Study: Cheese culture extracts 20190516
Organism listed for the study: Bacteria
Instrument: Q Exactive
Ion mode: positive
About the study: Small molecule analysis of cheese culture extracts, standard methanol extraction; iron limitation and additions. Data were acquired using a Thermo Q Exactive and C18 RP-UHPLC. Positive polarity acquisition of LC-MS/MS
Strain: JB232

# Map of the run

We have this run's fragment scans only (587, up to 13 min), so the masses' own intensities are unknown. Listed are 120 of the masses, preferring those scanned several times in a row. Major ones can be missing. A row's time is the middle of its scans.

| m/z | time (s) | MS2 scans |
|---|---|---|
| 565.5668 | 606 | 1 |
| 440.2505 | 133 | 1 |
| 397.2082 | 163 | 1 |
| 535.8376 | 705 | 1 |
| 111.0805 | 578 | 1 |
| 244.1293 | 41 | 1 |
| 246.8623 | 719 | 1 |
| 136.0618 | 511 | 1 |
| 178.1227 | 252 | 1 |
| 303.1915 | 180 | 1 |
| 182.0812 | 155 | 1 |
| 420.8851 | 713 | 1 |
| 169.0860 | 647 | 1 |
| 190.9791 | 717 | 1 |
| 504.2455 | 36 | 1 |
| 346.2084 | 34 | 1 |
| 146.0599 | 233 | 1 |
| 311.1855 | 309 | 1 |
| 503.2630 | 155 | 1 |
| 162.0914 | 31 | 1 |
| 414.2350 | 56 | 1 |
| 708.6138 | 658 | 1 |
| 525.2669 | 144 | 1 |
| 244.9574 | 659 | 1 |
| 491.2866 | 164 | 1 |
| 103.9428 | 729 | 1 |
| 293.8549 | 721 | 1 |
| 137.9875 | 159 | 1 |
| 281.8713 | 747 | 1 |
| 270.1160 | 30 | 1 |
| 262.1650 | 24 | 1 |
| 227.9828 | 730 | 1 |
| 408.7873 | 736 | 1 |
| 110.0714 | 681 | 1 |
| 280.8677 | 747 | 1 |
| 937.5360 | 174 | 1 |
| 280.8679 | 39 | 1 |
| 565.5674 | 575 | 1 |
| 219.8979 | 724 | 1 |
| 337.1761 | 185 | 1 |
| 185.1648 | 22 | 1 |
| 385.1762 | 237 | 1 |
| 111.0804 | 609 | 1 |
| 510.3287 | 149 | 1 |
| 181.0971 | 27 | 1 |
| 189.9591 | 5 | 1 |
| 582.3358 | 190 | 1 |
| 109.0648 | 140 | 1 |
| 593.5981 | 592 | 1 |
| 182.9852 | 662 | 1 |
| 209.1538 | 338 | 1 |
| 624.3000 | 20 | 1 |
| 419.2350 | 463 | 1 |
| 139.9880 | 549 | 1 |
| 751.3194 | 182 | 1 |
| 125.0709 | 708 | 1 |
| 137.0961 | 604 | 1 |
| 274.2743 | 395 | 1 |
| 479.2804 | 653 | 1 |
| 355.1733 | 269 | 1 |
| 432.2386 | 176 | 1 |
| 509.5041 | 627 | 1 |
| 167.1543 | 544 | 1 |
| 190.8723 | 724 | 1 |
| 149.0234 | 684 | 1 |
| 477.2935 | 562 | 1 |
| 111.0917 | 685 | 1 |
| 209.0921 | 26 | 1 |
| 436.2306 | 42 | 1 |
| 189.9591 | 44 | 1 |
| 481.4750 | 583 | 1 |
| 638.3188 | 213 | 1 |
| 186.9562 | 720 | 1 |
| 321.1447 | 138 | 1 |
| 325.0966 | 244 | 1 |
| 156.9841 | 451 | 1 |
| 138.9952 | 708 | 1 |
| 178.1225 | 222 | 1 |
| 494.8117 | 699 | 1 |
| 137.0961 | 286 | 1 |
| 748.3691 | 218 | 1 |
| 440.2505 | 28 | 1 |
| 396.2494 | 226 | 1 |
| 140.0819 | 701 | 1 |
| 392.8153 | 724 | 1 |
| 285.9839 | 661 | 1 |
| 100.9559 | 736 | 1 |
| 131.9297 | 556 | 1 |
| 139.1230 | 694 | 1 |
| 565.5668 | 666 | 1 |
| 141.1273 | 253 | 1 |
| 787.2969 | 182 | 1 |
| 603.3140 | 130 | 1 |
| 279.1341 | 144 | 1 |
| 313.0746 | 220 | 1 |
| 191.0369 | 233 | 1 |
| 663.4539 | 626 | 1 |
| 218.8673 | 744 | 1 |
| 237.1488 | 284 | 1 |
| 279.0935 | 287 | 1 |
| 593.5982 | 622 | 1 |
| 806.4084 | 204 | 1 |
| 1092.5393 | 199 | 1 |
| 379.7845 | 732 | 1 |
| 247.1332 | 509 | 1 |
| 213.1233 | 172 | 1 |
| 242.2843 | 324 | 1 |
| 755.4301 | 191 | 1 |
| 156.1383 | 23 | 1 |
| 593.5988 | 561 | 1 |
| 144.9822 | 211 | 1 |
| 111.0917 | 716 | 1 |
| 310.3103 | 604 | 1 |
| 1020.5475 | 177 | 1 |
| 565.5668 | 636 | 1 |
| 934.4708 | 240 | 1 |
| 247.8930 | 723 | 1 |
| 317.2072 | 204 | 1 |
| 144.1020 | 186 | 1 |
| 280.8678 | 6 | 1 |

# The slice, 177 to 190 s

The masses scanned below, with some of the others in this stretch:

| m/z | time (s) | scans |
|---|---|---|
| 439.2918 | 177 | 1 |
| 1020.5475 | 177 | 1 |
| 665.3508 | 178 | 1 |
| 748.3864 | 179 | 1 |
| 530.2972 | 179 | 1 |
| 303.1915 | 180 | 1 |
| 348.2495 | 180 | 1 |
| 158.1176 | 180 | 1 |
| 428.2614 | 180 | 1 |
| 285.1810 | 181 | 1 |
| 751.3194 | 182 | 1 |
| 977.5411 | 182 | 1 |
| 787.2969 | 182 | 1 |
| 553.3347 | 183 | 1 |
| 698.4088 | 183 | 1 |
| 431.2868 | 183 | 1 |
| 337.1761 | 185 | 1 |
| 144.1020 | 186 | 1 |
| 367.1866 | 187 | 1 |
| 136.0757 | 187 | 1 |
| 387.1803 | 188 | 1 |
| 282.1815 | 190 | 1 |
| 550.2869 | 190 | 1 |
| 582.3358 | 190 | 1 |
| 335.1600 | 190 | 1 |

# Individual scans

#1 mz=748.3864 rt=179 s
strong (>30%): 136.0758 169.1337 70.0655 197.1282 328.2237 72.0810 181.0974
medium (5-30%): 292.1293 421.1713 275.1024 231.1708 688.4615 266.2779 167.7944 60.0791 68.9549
Tentatively CC(C)CC(NC(=O)C(NC(=O)C1CCCN1C(=O)C(CCC(=O)O)NC(=O)C(CCC(N)=O)NC(=O)C(N)Cc1ccc(O)cc1)C(C)C)C(=O)O or a related isomer (C35H53N7O11, [M+H]+). Estimated probability 0.53. Class: Carboxylic acids and derivatives.
Annotated peaks: 70.0655 C4H8N+; 72.0810 C4H10N+; 136.0758 C8H10NO+; 169.1337 C9H17N2O+; 181.0974 C9H13N2O2+; 197.1282 C10H17N2O2+; 231.1708 C11H23N2O3+; 275.1024 C14H15N2O4+; 292.1293 C14H18N3O4+; 328.2237 C16H30N3O4+

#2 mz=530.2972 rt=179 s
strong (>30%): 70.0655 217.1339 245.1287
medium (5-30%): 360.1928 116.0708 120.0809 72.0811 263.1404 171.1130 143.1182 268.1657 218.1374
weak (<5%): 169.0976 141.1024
Likely formula C27H39N5O6 ([M+H]+, ion C27H40N5O6+). Estimated probability 0.89. Class: Polypeptides.
Annotated peaks: 70.0655 C4H8N+; 72.0811 C4H10N+; 116.0708 C5H10NO2+; 120.0809 C8H10N+; 141.1024 C7H13N2O+; 143.1182 C7H15N2O+; 169.0976 C8H13N2O2+; 171.1130 C8H15N2O2+; 217.1339 C13H17N2O+; 245.1287 C14H17N2O2+; 268.1657 C13H22N3O3+; 360.1928 C19H26N3O4+

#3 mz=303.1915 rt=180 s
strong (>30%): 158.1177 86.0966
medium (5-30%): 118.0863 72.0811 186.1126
Likely formula C14H26N2O5 ([M+H]+, ion C14H27N2O5+). Estimated probability 1.00.
Annotated peaks: 72.0811 C4H10N+; 86.0966 C5H12N+; 118.0863 C5H12NO2+; 158.1177 C8H16NO2+; 186.1126 C9H16NO3+

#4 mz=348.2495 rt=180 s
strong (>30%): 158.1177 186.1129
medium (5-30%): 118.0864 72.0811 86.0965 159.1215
Likely formula C16H30N2O5 ([M+NH4]+, ion C16H34N3O5+). Estimated probability 0.70.
Annotated peaks: 72.0811 C4H10N+; 86.0965 C5H12N+; 118.0864 C5H12NO2+; 158.1177 C8H16NO2+; 186.1129 C9H16NO3+

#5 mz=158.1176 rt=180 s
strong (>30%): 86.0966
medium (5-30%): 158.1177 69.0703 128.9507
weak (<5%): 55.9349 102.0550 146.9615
Composition C8H16NO2+; not identified further. Estimated probability 0.99.
Annotated peaks: 69.0703 C5H9+ loss of C3H7NO2; 86.0966 C5H12N+ loss of C3H4O2; 102.0550 C4H8NO2+ loss of C4H8; 158.1177 C8H16NO2+ (precursor)

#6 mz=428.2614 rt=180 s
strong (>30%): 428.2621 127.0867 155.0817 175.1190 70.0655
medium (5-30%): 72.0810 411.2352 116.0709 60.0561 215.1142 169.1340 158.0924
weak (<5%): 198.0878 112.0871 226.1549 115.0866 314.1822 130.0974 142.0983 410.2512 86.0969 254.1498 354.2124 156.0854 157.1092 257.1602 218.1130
Likely formula C18H33N7O5 ([M+H]+, ion C18H34N7O5+). Estimated probability 0.99. Class: Polypeptides.
Annotated peaks: 70.0655 C4H8N+; 72.0810 C4H10N+; 86.0969 C5H12N+; 112.0871 C5H10N3+; 115.0866 C5H11N2O+; 116.0709 C5H10NO2+; 127.0867 C6H11N2O+; 130.0974 C5H12N3O+; 142.0983 C6H12N3O+; 155.0817 C7H11N2O2+; 157.1092 C6H13N4O+; 158.0924 C6H12N3O2+; 169.1340 C9H17N2O+; 175.1190 C6H15N4O2+; 198.0878 C8H12N3O3+; 215.1142 C8H15N4O3+; 218.1130 C8H16N3O4+; 226.1549 C11H20N3O2+; 254.1498 C12H20N3O3+; 257.1602 C11H21N4O3+; 314.1822 C13H24N5O4+; 410.2512 C18H32N7O4+ loss of H2O; 411.2352 C18H31N6O5+ loss of NH3; 428.2621 C18H34N7O5+ (precursor)

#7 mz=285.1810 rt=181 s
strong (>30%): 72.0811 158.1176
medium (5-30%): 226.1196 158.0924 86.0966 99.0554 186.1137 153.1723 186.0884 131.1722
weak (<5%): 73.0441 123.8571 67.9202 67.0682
Tentative composition C14H25N2O4+. Estimated probability 0.79.
Annotated peaks: 72.0811 C4H10N+; 86.0966 C5H12N+; 99.0554 C4H7N2O+; 158.1176 C8H16NO2+; 186.1137 C9H16NO3+ loss of C5H9NO; 226.1196 C12H18O4+•

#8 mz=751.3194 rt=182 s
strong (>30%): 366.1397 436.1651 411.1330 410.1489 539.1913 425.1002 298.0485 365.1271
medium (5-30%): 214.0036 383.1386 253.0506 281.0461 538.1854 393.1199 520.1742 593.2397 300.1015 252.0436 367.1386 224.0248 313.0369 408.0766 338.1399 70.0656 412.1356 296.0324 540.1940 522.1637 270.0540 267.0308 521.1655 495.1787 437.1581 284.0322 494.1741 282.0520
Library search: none. Formula: undetermined. Low-mass fragments fit 70.0656 C4H8N+.

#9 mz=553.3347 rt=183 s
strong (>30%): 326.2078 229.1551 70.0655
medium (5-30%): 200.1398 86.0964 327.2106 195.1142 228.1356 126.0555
Tentatively CCC(C)C(NC(=O)C(N)CC(N)=O)C(=O)N1CCCC1C(=O)N1CCCC1C(=O)NC(CC(C)C)C(=O)O or a related isomer (C26H44N6O7, [M+H]+). Estimated probability 0.53. Class: Polypeptides.
Annotated peaks: 70.0655 C4H8N+; 86.0964 C5H12N+; 126.0555 C6H8NO2+; 200.1398 C9H18N3O2+; 229.1551 C11H21N2O3+; 326.2078 C16H28N3O4+

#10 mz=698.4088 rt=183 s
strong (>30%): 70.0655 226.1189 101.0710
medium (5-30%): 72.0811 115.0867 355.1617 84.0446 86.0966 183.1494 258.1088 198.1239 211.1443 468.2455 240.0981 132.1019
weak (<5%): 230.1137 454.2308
Likely formula C32H55N7O10 ([M+H]+, ion C32H56N7O10+). Estimated probability 0.97.
Annotated peaks: 70.0655 C4H8N+; 72.0811 C4H10N+; 84.0446 C4H6NO+; 86.0966 C5H12N+; 101.0710 C4H9N2O+; 115.0867 C5H11N2O+; 132.1019 C6H14NO2+; 183.1494 C10H19N2O+; 198.1239 C9H16N3O2+; 211.1443 C11H19N2O2+; 226.1189 C10H16N3O3+; 230.1137 C9H16N3O4+; 240.0981 C10H14N3O4+; 258.1088 C10H16N3O5+; 355.1617 C15H23N4O6+; 454.2308 C20H32N5O7+; 468.2455 C21H34N5O7+

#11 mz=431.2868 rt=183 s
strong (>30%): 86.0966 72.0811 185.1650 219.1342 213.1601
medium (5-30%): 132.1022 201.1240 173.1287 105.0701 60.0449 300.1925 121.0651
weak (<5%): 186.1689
Likely formula C20H38N4O6 ([M+H]+, ion C20H39N4O6+). Estimated probability 0.99. Class: Polypeptides.
Annotated peaks: 60.0449 C2H6NO+; 72.0811 C4H10N+; 86.0966 C5H12N+; 105.0701 C8H9+; 121.0651 C8H9O+; 132.1022 C6H14NO2+; 173.1287 C8H17N2O2+; 185.1650 C10H21N2O+; 201.1240 C9H17N2O3+; 213.1601 C11H21N2O2+; 219.1342 C9H19N2O4+; 300.1925 C14H26N3O4+

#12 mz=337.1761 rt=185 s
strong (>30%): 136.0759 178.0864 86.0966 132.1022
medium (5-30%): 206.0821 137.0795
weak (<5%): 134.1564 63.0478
Likely formula C17H24N2O5 ([M+H]+, ion C17H25N2O5+). Estimated probability 0.97. Class: Carboxylic acids and derivatives.
Annotated peaks: 86.0966 C5H12N+; 132.1022 C6H14NO2+; 136.0759 C8H10NO+; 178.0864 C10H12NO2+; 206.0821 C11H12NO3+

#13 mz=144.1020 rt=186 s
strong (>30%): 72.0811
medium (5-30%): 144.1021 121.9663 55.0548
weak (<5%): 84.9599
Composition C7H14NO2+; not identified further. Estimated probability 1.00.
Annotated peaks: 55.0548 C4H7+ loss of C3H7NO2; 72.0811 C4H10N+ loss of C3H4O2; 144.1021 C7H14NO2+ (precursor)

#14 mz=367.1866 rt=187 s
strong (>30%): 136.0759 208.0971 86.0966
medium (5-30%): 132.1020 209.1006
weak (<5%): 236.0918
Likely formula C18H26N2O6 ([M+H]+, ion C18H27N2O6+). Estimated probability 1.00. Class: Polypeptides.
Annotated peaks: 86.0966 C5H12N+; 132.1020 C6H14NO2+; 136.0759 C8H10NO+; 208.0971 C11H14NO3+; 236.0918 C12H14NO4+

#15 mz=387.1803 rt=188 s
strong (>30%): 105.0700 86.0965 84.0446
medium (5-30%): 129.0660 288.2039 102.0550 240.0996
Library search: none. Formula: undetermined. Low-mass fragments fit 129.0660 C5H9N2O2+, 105.0700 C8H9+, 102.0550 C4H8NO2+, 86.0965 C5H12N+, 84.0446 C4H6NO+. Commonly read as 86.0965 (leucine or isoleucine immonium), 84.0446 (glutamate or glutamine fragment), though other structures fit.

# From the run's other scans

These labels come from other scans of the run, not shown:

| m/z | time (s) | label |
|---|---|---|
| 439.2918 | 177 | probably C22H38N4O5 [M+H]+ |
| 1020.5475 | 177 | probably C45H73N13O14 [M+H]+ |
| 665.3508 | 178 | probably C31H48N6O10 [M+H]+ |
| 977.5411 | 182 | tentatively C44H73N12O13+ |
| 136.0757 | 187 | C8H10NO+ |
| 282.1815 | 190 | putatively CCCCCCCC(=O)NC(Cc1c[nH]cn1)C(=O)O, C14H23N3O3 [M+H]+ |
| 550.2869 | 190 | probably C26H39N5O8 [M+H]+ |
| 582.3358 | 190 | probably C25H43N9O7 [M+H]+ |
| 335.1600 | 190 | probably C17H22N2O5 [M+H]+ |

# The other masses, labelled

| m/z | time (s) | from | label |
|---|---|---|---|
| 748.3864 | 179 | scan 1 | tentatively CC(C)CC(NC(=O)C(NC(=O)C1CCCN1C(=O)C(CCC(=O)O)NC(=O)C(CCC(N)=O)NC(=O)C(N)Cc1ccc(O)cc1)C(C)C)C(=O)O or an isomer, C35H53N7O11 [M+H]+ |
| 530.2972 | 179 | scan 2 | probably C27H39N5O6 [M+H]+ |
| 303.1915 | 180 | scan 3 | probably C14H26N2O5 [M+H]+ |
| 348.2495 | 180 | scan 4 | probably C16H30N2O5 [M+NH4]+ |
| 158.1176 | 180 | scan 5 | C8H16NO2+ |
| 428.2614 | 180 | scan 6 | probably C18H33N7O5 [M+H]+ |
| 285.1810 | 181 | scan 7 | tentatively C14H25N2O4+ |
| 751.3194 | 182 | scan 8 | no label |
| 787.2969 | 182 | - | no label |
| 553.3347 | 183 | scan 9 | tentatively CCC(C)C(NC(=O)C(N)CC(N)=O)C(=O)N1CCCC1C(=O)N1CCCC1C(=O)NC(CC(C)C)C(=O)O or an isomer, C26H44N6O7 [M+H]+ |
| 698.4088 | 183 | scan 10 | probably C32H55N7O10 [M+H]+ |
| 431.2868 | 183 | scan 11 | probably C20H38N4O6 [M+H]+ |
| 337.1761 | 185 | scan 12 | probably C17H24N2O5 [M+H]+ |
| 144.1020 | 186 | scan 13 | C7H14NO2+ |
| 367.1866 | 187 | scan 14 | probably C18H26N2O6 [M+H]+ |
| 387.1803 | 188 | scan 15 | no label |